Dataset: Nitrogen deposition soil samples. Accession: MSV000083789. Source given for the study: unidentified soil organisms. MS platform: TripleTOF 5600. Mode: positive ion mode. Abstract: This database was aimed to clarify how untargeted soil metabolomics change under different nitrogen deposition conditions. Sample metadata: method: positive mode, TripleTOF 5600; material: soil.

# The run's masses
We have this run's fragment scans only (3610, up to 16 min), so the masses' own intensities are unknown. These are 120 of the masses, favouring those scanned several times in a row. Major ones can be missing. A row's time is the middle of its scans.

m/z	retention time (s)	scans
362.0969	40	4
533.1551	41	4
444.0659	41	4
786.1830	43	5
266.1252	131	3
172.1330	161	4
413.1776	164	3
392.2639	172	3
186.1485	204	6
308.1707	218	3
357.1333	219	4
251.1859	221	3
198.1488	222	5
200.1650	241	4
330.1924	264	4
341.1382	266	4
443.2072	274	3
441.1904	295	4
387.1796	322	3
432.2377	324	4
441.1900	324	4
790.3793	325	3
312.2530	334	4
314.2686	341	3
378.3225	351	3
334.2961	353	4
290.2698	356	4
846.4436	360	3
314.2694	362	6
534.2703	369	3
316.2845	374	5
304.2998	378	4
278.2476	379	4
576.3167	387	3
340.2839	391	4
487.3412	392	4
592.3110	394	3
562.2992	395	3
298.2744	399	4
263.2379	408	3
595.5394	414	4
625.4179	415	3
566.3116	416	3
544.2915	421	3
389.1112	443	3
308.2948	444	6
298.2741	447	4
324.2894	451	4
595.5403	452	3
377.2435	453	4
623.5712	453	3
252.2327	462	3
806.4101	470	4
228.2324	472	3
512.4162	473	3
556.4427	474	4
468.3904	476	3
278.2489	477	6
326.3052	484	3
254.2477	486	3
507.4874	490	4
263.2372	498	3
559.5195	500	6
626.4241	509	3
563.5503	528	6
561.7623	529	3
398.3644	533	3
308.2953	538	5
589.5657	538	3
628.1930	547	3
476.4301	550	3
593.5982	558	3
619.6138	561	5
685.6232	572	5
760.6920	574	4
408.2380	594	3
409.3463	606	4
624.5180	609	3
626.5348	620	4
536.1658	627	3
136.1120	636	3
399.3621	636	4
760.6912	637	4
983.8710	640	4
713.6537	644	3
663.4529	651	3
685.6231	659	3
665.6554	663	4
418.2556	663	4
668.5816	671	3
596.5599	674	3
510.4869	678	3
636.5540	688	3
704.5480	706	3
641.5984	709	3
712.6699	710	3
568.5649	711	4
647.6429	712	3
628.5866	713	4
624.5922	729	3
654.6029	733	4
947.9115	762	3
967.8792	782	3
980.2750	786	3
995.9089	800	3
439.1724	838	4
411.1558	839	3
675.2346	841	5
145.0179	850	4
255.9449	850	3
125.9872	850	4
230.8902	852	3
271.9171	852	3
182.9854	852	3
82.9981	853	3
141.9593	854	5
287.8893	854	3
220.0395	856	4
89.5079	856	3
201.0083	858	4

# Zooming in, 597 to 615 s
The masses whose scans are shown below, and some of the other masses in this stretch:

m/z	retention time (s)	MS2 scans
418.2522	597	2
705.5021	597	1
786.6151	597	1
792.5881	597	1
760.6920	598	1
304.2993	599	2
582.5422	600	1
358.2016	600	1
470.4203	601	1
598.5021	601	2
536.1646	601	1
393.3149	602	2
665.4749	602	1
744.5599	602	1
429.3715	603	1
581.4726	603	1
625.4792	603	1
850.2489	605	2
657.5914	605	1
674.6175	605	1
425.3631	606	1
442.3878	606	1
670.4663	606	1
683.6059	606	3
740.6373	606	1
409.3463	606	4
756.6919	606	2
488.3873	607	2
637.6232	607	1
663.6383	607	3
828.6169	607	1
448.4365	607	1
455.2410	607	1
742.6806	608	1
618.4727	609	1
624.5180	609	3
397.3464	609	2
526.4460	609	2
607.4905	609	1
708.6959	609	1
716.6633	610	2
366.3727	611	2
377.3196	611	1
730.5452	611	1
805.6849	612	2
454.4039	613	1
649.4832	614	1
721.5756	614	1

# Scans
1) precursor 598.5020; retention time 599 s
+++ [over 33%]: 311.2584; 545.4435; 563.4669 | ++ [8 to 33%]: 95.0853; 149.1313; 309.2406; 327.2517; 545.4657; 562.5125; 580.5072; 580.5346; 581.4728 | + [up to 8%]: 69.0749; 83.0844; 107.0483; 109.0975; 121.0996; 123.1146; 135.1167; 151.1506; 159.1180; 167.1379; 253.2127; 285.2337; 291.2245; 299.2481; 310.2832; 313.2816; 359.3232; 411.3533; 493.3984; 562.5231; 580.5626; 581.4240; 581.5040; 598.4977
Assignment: C35H68NO6+; most likely C35H64O6 as [M+NH4]+. No structure assigned. (p = 0.84). Class: Glycerolipids.
Peaks:
- 95.0853 C7H11+
- 135.1167 C10H15+
- 149.1313 C11H17+
- 309.2406 C19H33O3+
- 311.2584 C19H35O3+
- 327.2517 C19H35O4+
- 563.4669 C35H63O5+ loss of H2O + NH3
- 581.4728 C35H65O6+ loss of NH3
- 598.4977 precursor

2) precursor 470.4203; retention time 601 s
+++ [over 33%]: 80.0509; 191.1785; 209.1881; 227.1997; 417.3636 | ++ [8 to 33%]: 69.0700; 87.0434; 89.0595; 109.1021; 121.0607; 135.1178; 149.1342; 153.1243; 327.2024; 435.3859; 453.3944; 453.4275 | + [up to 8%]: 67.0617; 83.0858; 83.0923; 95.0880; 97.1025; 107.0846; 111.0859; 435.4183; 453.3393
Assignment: C28H56NO4+; most likely C28H52O4 as [M+NH4]+. No structure assigned. A better scan would help confirm this. (p = 0.76).
Peaks:
- 69.0700 C5H9+
- 83.0858 C6H11+
- 87.0434 C4H7O2+
- 107.0846 C8H11+
- 109.1021 C8H13+
- 135.1178 C10H15+
- 191.1785 C14H23+
- 209.1881 C14H25O+
- 227.1997 C14H27O2+
- 435.3859 C28H51O3+ loss of H2O + NH3
- 453.3944 C28H53O4+ loss of NH3

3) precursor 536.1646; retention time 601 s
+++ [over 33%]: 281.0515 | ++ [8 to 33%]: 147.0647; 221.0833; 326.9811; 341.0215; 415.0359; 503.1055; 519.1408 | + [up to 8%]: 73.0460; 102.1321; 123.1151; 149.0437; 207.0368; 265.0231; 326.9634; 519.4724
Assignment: Likely siloxane background ion. (p = 0.95)

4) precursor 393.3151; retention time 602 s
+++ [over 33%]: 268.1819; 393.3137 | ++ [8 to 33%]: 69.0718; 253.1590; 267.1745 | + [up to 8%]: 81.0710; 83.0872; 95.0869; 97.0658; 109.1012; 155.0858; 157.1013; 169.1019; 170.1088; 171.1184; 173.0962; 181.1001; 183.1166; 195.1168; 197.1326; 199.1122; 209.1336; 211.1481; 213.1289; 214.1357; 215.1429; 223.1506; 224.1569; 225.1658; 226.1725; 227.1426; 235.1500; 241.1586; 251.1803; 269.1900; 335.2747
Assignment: [M+H]+ of C28H40O; best candidate, uncertain: Ergosta-4,6,8(14),22-tetraen-3-one, CC(C)C(C)C=CC(C)C1CCC2=C3C=CC4=CC(=O)CCC4(C)C3CCC21C. (p = 0.66).
Possible structures for C28H40O [M+H]+ (probability):
- Ergosta-4,6,8(14),22-tetraen-3-one, CC(C)C(C)C=CC(C)C1CCC2=C3C=CC4=CC(=O)CCC4(C)C3CCC21C, p=0.66
- something else, p=0.34
Peaks:
- 183.1166 C14H15+
- 199.1122 C14H15O+
- 209.1336 C16H17+
- 211.1481 C16H19+
- 241.1586 C17H21O+
- 253.1590 C18H21O+
- 267.1745 C19H23O+
- 269.1900 C19H25O+
- 393.3137 precursor

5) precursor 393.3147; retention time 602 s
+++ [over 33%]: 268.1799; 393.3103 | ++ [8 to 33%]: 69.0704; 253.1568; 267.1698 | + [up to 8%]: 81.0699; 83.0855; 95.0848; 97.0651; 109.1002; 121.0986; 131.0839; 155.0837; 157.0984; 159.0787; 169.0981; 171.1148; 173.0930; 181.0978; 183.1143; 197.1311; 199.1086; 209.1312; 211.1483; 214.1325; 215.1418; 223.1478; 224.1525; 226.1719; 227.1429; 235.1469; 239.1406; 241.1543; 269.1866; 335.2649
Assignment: Small ions: 83.0855 C6H11+, 69.0704 C5H9+.

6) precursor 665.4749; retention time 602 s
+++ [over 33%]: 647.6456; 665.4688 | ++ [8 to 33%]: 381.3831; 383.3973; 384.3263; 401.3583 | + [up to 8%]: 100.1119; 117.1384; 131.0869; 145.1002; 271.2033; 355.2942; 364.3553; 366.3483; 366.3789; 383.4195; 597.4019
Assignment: Tentative composition C40H66NaO6+. This ion alone may not settle the call.

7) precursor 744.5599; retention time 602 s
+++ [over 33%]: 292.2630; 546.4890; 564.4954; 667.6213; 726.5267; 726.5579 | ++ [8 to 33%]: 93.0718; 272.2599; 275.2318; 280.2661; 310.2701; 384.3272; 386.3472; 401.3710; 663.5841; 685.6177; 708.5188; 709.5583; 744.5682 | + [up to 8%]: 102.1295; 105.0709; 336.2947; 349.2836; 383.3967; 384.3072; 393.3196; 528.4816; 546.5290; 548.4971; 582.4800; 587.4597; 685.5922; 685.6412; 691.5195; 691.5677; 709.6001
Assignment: C41H78NO10+; most likely C41H77NO10 as [M+H]+. No structure assigned. (p = 0.88). Class: Sphingolipids.
Peaks:
- 105.0709 C8H9+
- 272.2599 C16H34NO2+
- 292.2630 C19H34NO+
- 384.3272 C26H42NO+
- 393.3196 C21H45O6+
- 546.4890 C35H64NO3+
- 546.5290 C36H68NO2+
- 564.4954 C35H66NO4+
- 691.5195 C41H71O8+ loss of 2 H2O + NH3
- 726.5579 C41H76NO9+ loss of H2O
- 744.5682 precursor

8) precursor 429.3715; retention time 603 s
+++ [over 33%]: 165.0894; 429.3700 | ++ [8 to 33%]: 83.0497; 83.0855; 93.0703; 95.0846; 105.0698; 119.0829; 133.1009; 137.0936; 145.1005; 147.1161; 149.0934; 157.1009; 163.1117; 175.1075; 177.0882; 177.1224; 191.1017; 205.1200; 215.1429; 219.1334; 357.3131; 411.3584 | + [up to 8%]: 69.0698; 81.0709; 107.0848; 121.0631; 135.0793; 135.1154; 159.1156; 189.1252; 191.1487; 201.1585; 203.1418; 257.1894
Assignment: The ion is C29H49O2+.

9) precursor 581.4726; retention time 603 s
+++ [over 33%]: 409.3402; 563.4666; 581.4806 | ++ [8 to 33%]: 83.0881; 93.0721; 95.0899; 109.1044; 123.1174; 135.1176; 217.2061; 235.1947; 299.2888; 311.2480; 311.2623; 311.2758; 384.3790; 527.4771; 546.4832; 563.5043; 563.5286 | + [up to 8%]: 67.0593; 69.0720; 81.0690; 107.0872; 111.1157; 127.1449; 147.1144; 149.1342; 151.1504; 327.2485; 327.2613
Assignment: Elutes with scan 1, and the two masses fit one molecule, C35H64O6, as [M+NH4]+ there and [M+H]+ here. Going by this scan only: Small ions: 135.1176 C10H15+, 123.1174 C9H15+, 111.1157 C8H15+.

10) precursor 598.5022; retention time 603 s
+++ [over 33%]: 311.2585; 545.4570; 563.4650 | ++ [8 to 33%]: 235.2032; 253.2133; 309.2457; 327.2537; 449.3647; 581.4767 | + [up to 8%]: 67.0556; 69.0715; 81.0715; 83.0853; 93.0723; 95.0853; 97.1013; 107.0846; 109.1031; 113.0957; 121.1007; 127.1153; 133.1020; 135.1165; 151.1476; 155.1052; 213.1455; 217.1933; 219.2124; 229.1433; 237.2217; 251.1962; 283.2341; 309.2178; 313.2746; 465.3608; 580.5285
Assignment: Tentative composition C35H68NO6+.
Peaks:
- 95.0853 C7H11+
- 121.1007 C9H13+
- 217.1933 C16H25+
- 219.2124 C16H27+
- 229.1433 C12H21O4+
- 311.2585 C19H35O3+
- 313.2746 C19H37O3+
- 327.2537 C19H35O4+
- 545.4570 C35H61O4+ loss of 2 H2O + NH3
- 563.4650 C35H63O5+ loss of H2O + NH3
- 581.4767 C35H65O6+ loss of NH3

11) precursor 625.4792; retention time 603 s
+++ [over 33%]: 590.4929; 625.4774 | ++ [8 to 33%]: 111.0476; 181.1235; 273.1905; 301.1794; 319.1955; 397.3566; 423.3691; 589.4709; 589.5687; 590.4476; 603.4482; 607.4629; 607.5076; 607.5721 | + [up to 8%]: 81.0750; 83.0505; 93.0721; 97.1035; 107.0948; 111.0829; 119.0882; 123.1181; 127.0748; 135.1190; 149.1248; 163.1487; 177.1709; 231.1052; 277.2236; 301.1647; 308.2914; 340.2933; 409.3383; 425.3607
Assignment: Tentative composition C40H65O5+. A better scan would help confirm this. Some main peaks are unassigned, so the spectrum may be mixed.

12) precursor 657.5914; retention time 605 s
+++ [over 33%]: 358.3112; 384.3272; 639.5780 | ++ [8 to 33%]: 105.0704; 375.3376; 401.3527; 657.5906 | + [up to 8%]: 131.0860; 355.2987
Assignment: C42H77N2O3+; most likely C42H76N2O3 as [M+H]+. No structure assigned. (p = 0.85). Class: Fatty Acyls.
Peaks:
- 105.0704 C8H9+
- 358.3112 C24H40NO+
- 375.3376 C24H43N2O+
- 384.3272 C26H42NO+
- 401.3527 C26H45N2O+
- 639.5780 C42H75N2O2+ loss of H2O
- 657.5906 precursor

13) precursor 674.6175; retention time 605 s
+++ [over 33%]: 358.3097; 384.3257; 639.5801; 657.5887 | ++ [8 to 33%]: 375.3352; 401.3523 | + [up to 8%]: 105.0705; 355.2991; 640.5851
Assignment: Comes out with scan 12, and together they fit one molecule, C42H76N2O3, as [M+H]+ there and [M+NH4]+ here. The ion is then C42H80N3O3+.
Peaks:
- 105.0705 C8H9+
- 355.2991 C25H39O+
- 375.3352 C24H43N2O+
- 401.3523 C26H45N2O+
- 639.5801 C42H75N2O2+ loss of H2O + NH3
- 657.5887 C42H77N2O3+ loss of NH3

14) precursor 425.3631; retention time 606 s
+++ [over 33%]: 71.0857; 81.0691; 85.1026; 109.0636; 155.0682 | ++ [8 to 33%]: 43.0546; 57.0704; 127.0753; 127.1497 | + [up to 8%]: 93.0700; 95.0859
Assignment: DINCH, C26H48O4, [M+H]+, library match (level 2). SMILES CC(C)CCCCCCOC(=O)C1CCCCC1C(=O)OCCCCCCC(C)C.
Peaks:
- 57.0704 C4H9+ from *CC(C)C
- 71.0857 C5H11+ from *CCC(C)C
- 81.0691 C6H9+
- 85.1026 C6H13+ from *CCCC(C)C
- 109.0636 C7H9O+
- 127.0753 C7H11O2+

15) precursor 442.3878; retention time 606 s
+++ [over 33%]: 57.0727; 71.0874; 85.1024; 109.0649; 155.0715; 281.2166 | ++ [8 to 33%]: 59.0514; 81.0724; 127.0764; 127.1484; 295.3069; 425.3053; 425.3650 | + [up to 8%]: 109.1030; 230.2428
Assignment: Appears at about the same time as scan 14, and the two masses fit one molecule, C26H48O4, as [M+H]+ there and [M+NH4]+ here. That would make the ion C26H52NO4+.
Peaks:
- 85.1024 C6H13+
- 109.0649 C7H9O+
- 127.0764 C7H11O2+
- 127.1484 C9H19+
- 155.0715 C8H11O3+
- 425.3650 C26H49O4+ loss of NH3

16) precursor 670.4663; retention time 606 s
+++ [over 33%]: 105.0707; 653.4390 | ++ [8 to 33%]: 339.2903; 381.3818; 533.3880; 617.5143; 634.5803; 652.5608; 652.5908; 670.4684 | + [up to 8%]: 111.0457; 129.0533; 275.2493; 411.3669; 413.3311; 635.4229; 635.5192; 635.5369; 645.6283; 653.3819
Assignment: Tentative composition C40H64NO7+. A better scan would help confirm this. (p = 0.66).
Possible structures for C40H60O7 [M+NH4]+ (probability):
- CCCCCCCCCCCCCCCCCC(=O)OCC(O)C1OC(c2ccc(C)cc2)OC2COC(c3ccc(C)cc3)OC21, p=0.24
- something else, p=0.76
Peaks:
- 105.0707 C8H9+
- 339.2903 C21H39O3+
- 653.4390 C40H61O7+ loss of NH3
- 670.4684 precursor

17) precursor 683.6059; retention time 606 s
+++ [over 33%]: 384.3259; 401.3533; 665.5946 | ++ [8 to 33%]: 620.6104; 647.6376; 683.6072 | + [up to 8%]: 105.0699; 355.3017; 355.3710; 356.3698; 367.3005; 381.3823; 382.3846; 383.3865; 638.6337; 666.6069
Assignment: Losses from the precursor: H2O to 665.5946. Candidate ion formulas, none certain: C44H79N2O3+, score 0.27.

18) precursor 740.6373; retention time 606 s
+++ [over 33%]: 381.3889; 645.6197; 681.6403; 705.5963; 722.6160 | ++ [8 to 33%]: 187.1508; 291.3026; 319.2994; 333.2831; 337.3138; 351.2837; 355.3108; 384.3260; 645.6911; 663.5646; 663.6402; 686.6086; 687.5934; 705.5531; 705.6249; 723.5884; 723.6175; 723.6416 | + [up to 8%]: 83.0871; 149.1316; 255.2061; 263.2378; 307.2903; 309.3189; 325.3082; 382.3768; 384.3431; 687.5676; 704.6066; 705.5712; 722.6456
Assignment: Losses from the precursor: H2O + NH3 to 705.5963, 3 H2O to 686.6086.

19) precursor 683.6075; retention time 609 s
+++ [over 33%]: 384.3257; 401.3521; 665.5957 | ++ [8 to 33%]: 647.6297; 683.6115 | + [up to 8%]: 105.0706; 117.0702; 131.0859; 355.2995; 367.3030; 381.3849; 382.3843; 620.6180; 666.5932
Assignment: Losses from the precursor: H2O to 665.5957, HCl to 647.6297.

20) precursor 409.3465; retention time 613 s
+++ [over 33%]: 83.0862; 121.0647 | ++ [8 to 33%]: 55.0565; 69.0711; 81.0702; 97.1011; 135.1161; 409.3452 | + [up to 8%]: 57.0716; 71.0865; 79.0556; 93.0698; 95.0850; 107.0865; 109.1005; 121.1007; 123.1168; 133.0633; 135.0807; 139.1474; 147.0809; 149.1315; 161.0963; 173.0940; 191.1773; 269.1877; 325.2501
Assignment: [M+H]+ of C29H44O; best candidate, uncertain: CCC(C=CC(C)C1CCC2C3CCC4=CC(=O)C=CC4(C)C3CCC12C)C(C)C. (p = 0.58). Class: Steroids and steroid derivatives.
Possible structures for C29H44O [M+H]+ (probability):
- CCC(C=CC(C)C1CCC2C3CCC4=CC(=O)C=CC4(C)C3CCC12C)C(C)C, p=0.58
- CCC(C=CC(C)C1CCC2C3CC(=O)C4=CC=CCC4(C)C3CCC12C)C(C)C, p=0.06
- CCC(C=CC(C)C1CCC2C3CCC4=CC=CC(=O)C4(C)C3CCC12C)C(C)C, p=0.05
- something else, p=0.31
Peaks:
- 69.0711 C5H9+
- 81.0702 C6H9+
- 83.0862 C6H11+
- 95.0850 C7H11+
- 97.1011 C7H13+
- 109.1005 C8H13+
- 121.0647 C8H9O+
- 123.1168 C9H15+
- 135.1161 C10H15+
- 147.0809 C10H11O+
- 149.1315 C11H17+
- 161.0963 C11H13O+
- 409.3452 precursor

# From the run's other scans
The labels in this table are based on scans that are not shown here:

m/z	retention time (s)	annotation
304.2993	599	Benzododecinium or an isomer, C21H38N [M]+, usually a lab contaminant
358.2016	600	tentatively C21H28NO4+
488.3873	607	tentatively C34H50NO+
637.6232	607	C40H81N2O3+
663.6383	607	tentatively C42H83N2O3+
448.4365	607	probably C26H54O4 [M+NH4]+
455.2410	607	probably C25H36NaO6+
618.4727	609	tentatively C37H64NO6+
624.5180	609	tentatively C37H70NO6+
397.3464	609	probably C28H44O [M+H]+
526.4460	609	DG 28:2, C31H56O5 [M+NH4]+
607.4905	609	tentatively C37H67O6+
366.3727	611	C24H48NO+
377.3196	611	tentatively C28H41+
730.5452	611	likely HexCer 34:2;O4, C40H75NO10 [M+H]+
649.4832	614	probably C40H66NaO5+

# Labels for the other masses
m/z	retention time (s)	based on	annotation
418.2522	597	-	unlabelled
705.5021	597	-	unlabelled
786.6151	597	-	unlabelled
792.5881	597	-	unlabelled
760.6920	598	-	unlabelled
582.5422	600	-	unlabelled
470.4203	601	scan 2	probably C28H52O4 [M+NH4]+
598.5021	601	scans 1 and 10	probably C35H64O6 [M+NH4]+
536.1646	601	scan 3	probably a siloxane background ion
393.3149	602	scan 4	tentatively Ergosta-4,6,8(14),22-tetraen-3-one, C28H40O [M+H]+
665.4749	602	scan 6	tentatively C40H66NaO6+
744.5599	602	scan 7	probably C41H77NO10 [M+H]+
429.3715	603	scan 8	probably C29H49O2+
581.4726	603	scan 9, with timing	probably [M+H]+ of the molecule that gives 598.5021 (C35H64O6)
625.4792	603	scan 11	tentatively C40H65O5+ (the spectrum may be mixed)
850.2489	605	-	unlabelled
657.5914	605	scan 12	probably C42H76N2O3 [M+H]+
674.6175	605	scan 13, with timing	probably [M+NH4]+ of the molecule that gives 657.5914 (C42H76N2O3)
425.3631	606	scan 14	putatively DINCH, C26H48O4 [M+H]+, usually a lab contaminant
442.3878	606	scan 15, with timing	probably [M+NH4]+ of the molecule that gives 425.3631 (putatively DINCH), usually a lab contaminant
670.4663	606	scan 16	tentatively C40H64NO7+
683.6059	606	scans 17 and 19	unlabelled
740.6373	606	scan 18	unlabelled
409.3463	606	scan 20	tentatively CCC(C=CC(C)C1CCC2C3CCC4=CC(=O)C=CC4(C)C3CCC12C)C(C)C, C29H44O [M+H]+
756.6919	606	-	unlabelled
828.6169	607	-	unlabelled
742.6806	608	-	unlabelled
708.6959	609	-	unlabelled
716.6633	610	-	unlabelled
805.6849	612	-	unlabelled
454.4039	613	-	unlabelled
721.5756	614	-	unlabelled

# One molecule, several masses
- At 601 s, 2 masses probably come from one molecule, C35H64O6: 598.5021 [M+NH4]+ and 581.4726 [M+H]+.
- At 605 s, 2 masses probably come from one molecule, C42H76N2O3: 657.5914 [M+H]+ and 674.6175 [M+NH4]+.
- At 606 s, 2 masses probably come from one molecule, putatively DINCH (C26H48O4), usually a lab contaminant: 425.3631 [M+H]+ and 442.3878 [M+NH4]+.